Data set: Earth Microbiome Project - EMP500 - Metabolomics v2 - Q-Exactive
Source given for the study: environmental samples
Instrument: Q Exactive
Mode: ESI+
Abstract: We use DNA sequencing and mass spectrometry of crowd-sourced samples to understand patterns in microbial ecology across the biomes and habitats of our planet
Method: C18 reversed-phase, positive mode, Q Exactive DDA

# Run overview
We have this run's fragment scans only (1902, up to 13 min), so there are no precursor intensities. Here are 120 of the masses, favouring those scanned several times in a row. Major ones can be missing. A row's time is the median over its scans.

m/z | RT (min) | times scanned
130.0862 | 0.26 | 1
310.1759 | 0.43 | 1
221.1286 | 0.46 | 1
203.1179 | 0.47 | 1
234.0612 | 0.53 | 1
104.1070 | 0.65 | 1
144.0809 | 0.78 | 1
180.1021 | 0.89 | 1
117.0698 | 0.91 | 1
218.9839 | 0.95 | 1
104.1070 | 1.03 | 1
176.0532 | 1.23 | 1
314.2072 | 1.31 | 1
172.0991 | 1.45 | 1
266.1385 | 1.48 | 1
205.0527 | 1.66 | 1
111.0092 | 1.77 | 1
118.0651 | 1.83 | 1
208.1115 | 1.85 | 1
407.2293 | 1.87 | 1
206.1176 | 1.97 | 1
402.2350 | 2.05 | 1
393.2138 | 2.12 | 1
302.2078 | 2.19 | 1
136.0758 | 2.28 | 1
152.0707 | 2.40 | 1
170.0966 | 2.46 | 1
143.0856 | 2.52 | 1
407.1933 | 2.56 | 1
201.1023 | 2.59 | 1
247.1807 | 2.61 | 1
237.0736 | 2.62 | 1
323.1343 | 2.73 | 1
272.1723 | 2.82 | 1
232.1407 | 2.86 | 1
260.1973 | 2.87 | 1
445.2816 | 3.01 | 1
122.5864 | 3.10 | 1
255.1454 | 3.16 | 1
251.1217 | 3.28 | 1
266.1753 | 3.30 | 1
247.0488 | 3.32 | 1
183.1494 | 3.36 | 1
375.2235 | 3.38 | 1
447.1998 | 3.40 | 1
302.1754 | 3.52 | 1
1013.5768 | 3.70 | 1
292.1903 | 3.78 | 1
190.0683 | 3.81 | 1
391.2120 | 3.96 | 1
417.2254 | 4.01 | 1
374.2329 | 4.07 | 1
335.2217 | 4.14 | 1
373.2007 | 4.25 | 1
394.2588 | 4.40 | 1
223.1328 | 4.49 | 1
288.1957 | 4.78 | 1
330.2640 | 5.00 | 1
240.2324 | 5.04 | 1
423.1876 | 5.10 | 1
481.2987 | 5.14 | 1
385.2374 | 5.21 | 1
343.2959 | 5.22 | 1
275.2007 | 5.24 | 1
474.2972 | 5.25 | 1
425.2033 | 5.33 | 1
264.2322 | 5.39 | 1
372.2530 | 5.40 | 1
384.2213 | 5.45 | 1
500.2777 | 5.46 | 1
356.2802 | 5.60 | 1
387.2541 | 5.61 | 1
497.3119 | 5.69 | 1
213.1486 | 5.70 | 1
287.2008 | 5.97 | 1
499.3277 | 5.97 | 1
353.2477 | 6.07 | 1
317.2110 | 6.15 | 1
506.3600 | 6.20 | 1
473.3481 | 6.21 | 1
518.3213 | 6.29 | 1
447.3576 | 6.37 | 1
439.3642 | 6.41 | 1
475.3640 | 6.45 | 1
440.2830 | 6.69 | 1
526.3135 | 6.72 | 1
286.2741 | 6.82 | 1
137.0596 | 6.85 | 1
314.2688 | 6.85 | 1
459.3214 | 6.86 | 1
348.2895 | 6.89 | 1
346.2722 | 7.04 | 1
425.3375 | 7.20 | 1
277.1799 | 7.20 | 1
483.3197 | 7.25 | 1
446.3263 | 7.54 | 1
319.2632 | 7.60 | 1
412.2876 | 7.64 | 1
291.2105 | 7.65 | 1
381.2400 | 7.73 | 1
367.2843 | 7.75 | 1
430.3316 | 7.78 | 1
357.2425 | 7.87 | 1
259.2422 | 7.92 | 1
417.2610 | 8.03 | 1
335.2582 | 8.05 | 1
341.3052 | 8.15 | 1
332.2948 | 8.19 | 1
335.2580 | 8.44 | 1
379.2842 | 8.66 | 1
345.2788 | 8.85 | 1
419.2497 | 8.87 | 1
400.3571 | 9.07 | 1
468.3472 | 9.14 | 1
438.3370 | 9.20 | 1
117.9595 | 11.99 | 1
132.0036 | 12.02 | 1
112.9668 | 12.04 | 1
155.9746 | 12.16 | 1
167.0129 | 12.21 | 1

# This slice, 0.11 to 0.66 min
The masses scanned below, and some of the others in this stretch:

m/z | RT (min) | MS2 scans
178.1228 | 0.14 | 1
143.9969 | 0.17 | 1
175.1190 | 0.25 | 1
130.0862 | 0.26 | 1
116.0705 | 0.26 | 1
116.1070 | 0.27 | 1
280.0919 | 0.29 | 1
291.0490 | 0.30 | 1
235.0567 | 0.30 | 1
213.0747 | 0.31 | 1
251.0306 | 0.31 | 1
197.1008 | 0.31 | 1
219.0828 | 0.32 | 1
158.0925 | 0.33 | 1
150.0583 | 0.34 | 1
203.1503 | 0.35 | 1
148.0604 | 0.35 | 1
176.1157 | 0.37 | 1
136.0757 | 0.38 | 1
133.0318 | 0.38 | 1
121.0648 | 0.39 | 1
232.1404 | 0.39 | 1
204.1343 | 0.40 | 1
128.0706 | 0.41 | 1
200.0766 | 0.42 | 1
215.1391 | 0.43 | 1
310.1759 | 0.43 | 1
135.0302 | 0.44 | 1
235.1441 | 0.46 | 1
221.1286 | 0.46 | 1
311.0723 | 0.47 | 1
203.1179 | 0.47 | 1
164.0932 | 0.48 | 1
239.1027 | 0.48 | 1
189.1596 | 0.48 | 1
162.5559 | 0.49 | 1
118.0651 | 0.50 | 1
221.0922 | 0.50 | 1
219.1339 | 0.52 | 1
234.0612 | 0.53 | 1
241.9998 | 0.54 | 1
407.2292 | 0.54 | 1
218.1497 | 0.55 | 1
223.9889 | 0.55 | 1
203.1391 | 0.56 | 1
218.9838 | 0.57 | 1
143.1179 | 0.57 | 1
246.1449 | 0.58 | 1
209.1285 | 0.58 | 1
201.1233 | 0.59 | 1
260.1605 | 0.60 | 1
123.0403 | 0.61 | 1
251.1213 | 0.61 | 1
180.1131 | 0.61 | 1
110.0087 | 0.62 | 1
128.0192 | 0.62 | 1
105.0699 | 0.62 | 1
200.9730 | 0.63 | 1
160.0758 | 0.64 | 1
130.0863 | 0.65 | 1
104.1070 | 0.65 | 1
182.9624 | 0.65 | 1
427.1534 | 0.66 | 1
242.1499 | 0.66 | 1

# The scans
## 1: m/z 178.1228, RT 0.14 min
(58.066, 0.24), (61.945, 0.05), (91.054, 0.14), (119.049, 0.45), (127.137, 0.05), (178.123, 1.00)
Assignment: The ion is C11H16NO+. Class: Benzene and substituted derivatives.
Structure candidates for C11H16NO [M]+, most likely first: (3-formylphenyl)methyl-trimethylazanium, C[N+](C)(C)Cc1cccc(C=O)c1 (34%); (2-formylphenyl)methyl-trimethylazanium, C[N+](C)(C)Cc1ccccc1C=O (27%); trimethyl(phenacyl)azanium, C[N+](C)(C)CC(=O)c1ccccc1 (16%); (4-formylphenyl)methyl-trimethylazanium, C[N+](C)(C)Cc1ccc(C=O)cc1 (4%); none of these (19%)

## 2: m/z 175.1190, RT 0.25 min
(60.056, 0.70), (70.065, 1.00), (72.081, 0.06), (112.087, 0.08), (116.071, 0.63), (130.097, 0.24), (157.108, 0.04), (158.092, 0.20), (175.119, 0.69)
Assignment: C6H14N4O2, seen as [M+H]+. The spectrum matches Arginine, OC(=O)C(N)CCCNC(=N)N (MSI level 2).

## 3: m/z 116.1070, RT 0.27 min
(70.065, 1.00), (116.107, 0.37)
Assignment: The ion is C6H14NO+.

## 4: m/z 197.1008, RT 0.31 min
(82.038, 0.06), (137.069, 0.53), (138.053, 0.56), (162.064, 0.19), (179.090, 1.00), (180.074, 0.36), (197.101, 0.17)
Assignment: Level 2: Arginine | C6H14N4O2 | [M+Na]+ | N=C(N)NCCCC(N)C(=O)O

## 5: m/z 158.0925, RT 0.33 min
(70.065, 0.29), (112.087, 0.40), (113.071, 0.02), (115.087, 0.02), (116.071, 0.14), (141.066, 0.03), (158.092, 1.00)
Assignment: The ion is C6H12N3O2+. Class: Carboxylic acids and derivatives. May be an in-source fragment.

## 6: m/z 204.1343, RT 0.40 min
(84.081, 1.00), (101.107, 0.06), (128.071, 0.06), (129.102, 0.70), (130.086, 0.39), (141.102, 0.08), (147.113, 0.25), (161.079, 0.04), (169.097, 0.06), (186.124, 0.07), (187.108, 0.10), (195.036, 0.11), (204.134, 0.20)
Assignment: Peaks explained: 129.102 C6H13N2O+, 84.081 C5H10N+. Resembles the [M+H]+ spectrum of N2-Formyl Lysine (NCCCCC(NC=O)C(=O)O, m/z 175.1077); the precursor differs by +CH3N. Likely C8H17N3O3, observed as [M+H]+. The formula is firmer than the structure.

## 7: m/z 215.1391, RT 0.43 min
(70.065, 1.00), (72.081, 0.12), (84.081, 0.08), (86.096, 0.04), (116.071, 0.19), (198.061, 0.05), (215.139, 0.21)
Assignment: Fragments: 116.071 C5H10NO2+, 70.065 C4H8N+. Putatively H-Pro-Val-OH (C10H18N2O3, [M+H]+): CC(C)C(NC(=O)C1CCCN1)C(=O)O

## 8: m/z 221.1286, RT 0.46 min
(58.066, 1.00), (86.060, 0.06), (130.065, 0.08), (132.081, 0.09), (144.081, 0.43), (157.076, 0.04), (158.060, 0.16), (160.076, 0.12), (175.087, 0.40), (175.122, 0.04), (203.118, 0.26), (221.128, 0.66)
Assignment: Assigned ions: 203.118 C12H15N2O+, 175.087 C10H11N2O+, 144.081 C10H10N+, 58.066 C3H8N+. The ion is C12H17N2O2+.

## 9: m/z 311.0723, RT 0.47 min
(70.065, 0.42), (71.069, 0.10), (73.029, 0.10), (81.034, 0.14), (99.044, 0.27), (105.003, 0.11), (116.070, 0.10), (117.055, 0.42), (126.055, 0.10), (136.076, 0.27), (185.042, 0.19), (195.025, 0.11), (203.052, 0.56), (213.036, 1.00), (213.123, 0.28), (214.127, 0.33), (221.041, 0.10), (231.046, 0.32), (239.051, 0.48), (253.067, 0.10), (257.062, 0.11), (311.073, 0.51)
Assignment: Assigned product ions: 239.051 C6H11N2O8+, 231.046 C4H11N2O9+, 213.036 C4H9N2O8+, 203.052 C3H11N2O8+, 117.055 C5H9O3+, 70.065 C4H8N+. Formula only (level 4): C9H14N2O10, [M+H]+.

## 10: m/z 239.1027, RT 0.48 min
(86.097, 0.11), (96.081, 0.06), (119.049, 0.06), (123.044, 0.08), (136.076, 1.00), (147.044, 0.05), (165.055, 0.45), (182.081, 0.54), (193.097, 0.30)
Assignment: Assigned ions: 182.081 C9H12NO3+, 165.055 C9H9O3+, 136.076 C8H10NO+. Neutral formula C11H14N2O4 ([M+H]+); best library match Gly-Tyr, SMILES NCC(O)=NC(Cc1ccc(O)cc1)C(=O)O.

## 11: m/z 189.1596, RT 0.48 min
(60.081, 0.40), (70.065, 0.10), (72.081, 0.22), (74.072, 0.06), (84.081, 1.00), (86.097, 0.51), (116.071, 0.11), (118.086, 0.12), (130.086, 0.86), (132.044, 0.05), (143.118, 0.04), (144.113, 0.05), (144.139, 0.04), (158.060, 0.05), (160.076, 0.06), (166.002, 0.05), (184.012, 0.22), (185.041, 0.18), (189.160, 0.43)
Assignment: Assigned ions: 144.139 C8H18NO+, 130.086 C6H12NO2+, 86.097 C5H12N+, 84.081 C5H10N+, 60.081 C3H10N+. Formula C9H20N2O2, ion [M+H]+. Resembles Nepsilon,nepsilon,nepsilon-trimethyllysine (C(CCC[N+](C)(C)C)C(N)C(=O)[O-]) but not peak for peak; possibly an isomer.

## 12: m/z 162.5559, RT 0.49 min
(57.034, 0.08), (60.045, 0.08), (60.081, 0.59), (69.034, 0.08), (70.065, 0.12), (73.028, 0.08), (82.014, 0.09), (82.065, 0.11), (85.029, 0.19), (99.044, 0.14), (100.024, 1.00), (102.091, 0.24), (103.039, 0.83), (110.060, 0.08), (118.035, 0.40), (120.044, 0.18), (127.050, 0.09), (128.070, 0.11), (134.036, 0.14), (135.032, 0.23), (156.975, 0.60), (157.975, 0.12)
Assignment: Formula: undetermined. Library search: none.

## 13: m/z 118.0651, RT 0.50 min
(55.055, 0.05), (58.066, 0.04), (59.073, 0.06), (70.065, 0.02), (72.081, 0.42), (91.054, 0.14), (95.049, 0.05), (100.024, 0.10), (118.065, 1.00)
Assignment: Precursor loses HCN to 91.054. Ion formula probably C8H8N+.

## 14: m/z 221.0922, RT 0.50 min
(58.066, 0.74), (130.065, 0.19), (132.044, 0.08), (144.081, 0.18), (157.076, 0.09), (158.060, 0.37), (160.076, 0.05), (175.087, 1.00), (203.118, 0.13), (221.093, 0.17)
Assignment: Precursor loses CH2O2 to 175.087. Peaks explained: 175.087 C10H11N2O+, 158.060 C10H8NO+, 157.076 C10H9N2+, 144.081 C10H10N+, 130.065 C9H8N+, 58.066 C3H8N+. Tentatively Oxindolylalanine, NC(CC1C(=O)Nc2ccccc21)C(=O)O (C11H12N2O3, [M+H]+).
Structure candidates for C11H12N2O3 [M+H]+, most likely first: Oxindolylalanine, NC(CC1C(=O)Nc2ccccc21)C(=O)O (60%); O=C(O)C1CC2c3ccccc3NOC2N1 (4%); 2-(3-amino-2-oxo-3,4-dihydro-1H-quinolin-4-yl)acetic acid, NC1C(=O)Nc2ccccc2C1CC(=O)O (4%); O=C(O)C1CC2(O)c3ccccc3NC2N1 (3%); none of these (29%)

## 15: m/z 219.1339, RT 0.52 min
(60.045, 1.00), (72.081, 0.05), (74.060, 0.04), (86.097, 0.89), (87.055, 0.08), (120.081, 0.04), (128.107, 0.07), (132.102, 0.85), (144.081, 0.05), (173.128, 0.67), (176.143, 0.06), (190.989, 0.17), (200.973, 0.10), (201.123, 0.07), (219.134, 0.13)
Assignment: Level 2: Serylleucine | C9H18N2O4 | [M+H]+ | CC(C)CC(NC(=O)C(N)CO)C(=O)O The isomer Ser-Ile (CCC(C)C(NC(=O)C(N)CO)C(=O)O) fits about as well.

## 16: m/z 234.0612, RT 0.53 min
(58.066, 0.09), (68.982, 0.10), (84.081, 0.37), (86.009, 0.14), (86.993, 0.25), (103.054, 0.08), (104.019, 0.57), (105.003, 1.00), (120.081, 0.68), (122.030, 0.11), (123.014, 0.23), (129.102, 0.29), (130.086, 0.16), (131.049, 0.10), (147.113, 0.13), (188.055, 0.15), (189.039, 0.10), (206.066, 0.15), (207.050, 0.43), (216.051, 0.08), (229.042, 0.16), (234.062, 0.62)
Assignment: Precursor loses HCN to 207.050, CO to 206.066, CH2O2 to 188.055. Low-mass fragments fit 130.086 C6H12NO2+, 58.066 C3H8N+. Formula: undetermined. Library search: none.

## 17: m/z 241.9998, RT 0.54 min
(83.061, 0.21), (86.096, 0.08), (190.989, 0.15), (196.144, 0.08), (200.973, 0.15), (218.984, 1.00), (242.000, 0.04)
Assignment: Reads as inorganic or metal-containing ion.

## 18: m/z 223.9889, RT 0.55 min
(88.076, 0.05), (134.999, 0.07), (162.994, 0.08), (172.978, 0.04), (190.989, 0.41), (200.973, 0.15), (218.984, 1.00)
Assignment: Reads as metal adduct ion.

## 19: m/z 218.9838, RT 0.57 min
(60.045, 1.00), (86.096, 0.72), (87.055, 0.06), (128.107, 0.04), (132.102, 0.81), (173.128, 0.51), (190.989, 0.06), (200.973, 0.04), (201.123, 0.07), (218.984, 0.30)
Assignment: Ion formula probably C7H4N2NaO3S+. This spectrum alone may not be enough to confirm it. Much of the strong signal is not assigned to this ion.

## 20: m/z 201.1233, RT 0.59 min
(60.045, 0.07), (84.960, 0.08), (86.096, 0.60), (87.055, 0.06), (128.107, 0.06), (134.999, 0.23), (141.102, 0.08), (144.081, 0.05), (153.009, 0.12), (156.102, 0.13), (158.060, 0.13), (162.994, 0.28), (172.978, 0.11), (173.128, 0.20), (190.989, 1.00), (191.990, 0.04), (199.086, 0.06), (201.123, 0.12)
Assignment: Elutes with scan 15, and together they fit one molecule, C9H18N2O4, as [M+H]+ there and [M+H-H2O]+ here. The ion is then C9H17N2O3+.

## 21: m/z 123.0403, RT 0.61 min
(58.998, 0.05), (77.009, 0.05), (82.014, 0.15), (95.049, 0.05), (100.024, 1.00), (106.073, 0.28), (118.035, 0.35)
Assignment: Reads as magnesium adduct ion (MgC4H7N2O+).

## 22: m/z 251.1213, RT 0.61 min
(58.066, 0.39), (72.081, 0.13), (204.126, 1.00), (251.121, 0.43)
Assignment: Assigned product ions: 72.081 C4H10N+, 58.066 C3H8N+. C13H19N2OS+ fits the precursor's mass; [M+H]+ of C13H18N2OS. Structure not assigned.

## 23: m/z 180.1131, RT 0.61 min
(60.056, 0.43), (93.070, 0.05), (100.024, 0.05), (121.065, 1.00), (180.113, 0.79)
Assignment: Ion C9H14N3O+, likely [M+H]+ of C9H13N3O; structure open.

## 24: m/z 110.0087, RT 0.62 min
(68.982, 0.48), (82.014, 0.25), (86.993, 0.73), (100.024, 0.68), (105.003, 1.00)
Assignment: Reads as magnesium adduct ion (MgC3H4NO2+).

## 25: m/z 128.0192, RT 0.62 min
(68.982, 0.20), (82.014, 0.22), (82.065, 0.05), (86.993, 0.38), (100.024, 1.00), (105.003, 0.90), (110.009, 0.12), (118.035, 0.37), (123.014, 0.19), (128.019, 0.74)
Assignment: Reads as magnesium adduct ion (MgC3H6NO3+).

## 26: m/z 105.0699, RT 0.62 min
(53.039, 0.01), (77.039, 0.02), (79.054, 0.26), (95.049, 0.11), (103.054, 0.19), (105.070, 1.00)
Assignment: Assigned product ions: 79.054 C6H7+, 77.039 C6H5+, 53.039 C4H5+. The ion is C8H9+.

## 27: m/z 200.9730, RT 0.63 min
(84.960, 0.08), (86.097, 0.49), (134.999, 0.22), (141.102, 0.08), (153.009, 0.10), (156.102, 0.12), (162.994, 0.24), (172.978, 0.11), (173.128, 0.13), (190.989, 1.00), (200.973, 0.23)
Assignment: Precursor loses CO to 172.978. Formula: undetermined. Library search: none.

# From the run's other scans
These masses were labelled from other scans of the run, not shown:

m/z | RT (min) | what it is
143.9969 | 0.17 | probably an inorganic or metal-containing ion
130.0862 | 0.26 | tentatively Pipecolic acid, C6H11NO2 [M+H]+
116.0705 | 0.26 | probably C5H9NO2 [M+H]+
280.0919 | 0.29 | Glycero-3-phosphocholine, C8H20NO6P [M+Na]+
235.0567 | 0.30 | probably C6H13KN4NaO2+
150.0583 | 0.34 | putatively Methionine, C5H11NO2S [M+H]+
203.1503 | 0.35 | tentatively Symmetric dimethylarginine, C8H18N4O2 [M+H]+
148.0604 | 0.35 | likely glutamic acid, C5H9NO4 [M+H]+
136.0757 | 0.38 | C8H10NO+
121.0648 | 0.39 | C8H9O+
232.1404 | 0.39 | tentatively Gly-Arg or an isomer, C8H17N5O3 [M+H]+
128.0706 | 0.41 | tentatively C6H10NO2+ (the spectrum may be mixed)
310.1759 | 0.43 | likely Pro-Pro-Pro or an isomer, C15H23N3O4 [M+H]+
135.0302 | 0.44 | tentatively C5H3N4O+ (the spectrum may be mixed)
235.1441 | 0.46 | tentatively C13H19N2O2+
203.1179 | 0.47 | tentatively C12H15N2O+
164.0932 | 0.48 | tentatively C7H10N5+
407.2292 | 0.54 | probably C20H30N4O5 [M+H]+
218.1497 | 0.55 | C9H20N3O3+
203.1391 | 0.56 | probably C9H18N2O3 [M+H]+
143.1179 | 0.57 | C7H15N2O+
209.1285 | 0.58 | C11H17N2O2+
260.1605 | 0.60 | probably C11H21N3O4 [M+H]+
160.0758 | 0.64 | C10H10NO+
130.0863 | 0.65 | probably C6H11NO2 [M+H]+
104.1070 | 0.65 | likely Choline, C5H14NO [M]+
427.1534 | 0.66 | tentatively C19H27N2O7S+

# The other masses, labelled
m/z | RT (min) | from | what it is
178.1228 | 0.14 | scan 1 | C11H16NO+
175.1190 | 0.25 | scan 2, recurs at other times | putatively Arginine, C6H14N4O2 [M+H]+ (perhaps background, or a peak's tail)
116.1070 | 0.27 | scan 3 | C6H14NO+
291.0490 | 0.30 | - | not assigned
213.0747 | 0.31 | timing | probably [M+K]+ of the molecule that gives 197.1008 (putatively Arginine)
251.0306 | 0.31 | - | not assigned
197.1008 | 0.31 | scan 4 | putatively Arginine, C6H14N4O2 [M+Na]+
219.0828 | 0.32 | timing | probably [M+2Na-H]+ of the molecule that gives 197.1008 (putatively Arginine)
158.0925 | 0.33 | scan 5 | C6H12N3O2+
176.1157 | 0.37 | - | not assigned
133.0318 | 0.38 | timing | probably [M+H-NH3]+ of the molecule that gives 150.0583 (putatively Methionine)
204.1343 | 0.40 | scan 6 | probably C8H17N3O3 [M+H]+
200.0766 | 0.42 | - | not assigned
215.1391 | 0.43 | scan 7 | putatively H-Pro-Val-OH, C10H18N2O3 [M+H]+
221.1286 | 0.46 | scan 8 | C12H17N2O2+
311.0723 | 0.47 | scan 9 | probably C9H14N2O10 [M+H]+
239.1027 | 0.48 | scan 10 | putatively Gly-Tyr, C11H14N2O4 [M+H]+
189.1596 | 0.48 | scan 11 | tentatively Nepsilon,nepsilon,nepsilon-trimethyllysine or an isomer, C9H20N2O2 [M+H]+
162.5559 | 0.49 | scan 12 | not assigned
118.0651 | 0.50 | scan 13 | tentatively C8H8N+
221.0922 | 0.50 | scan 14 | tentatively Oxindolylalanine, C11H12N2O3 [M+H]+
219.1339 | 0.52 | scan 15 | putatively Serylleucine or an isomer, C9H18N2O4 [M+H]+
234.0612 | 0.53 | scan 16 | not assigned
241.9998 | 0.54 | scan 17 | probably an inorganic or metal-containing ion
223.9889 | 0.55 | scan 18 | probably a metal adduct ion
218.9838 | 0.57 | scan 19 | tentatively C7H4N2NaO3S+ (the spectrum may be mixed)
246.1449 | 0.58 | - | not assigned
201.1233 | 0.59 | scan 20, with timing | probably [M+H-H2O]+ of the molecule that gives 219.1339 (putatively Serylleucine or an isomer)
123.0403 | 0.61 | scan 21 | probably a magnesium adduct ion
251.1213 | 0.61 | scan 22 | probably C13H18N2OS [M+H]+
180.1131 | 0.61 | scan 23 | probably C9H13N3O [M+H]+
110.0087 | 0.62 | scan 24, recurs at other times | probably a magnesium adduct ion (perhaps background, or a peak's tail)
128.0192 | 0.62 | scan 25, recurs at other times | probably a magnesium adduct ion (perhaps background, or a peak's tail)
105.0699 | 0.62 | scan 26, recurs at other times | probably C8H9+ (perhaps background, or a peak's tail)
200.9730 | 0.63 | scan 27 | not assigned
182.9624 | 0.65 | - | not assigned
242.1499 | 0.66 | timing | probably [M+H-H2O]+ of the molecule that gives 260.1605 (C11H21N3O4)

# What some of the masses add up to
- At 0.31 min, 3 masses probably come from one molecule, putatively Arginine (C6H14N4O2): 197.1008 [M+Na]+, 213.0747 [M+K]+ and 219.0828 [M+2Na-H]+.
- At 0.34 min, 2 masses probably come from one molecule, putatively Methionine (C5H11NO2S): 150.0583 [M+H]+ and 133.0318 [M+H-NH3]+.
- At 0.52 min, 2 masses probably come from one molecule, putatively Serylleucine or an isomer (C9H18N2O4): 219.1339 [M+H]+ and 201.1233 [M+H-H2O]+.
- At 0.60 min, 2 masses probably come from one molecule, C11H21N3O4: 260.1605 [M+H]+ and 242.1499 [M+H-H2O]+.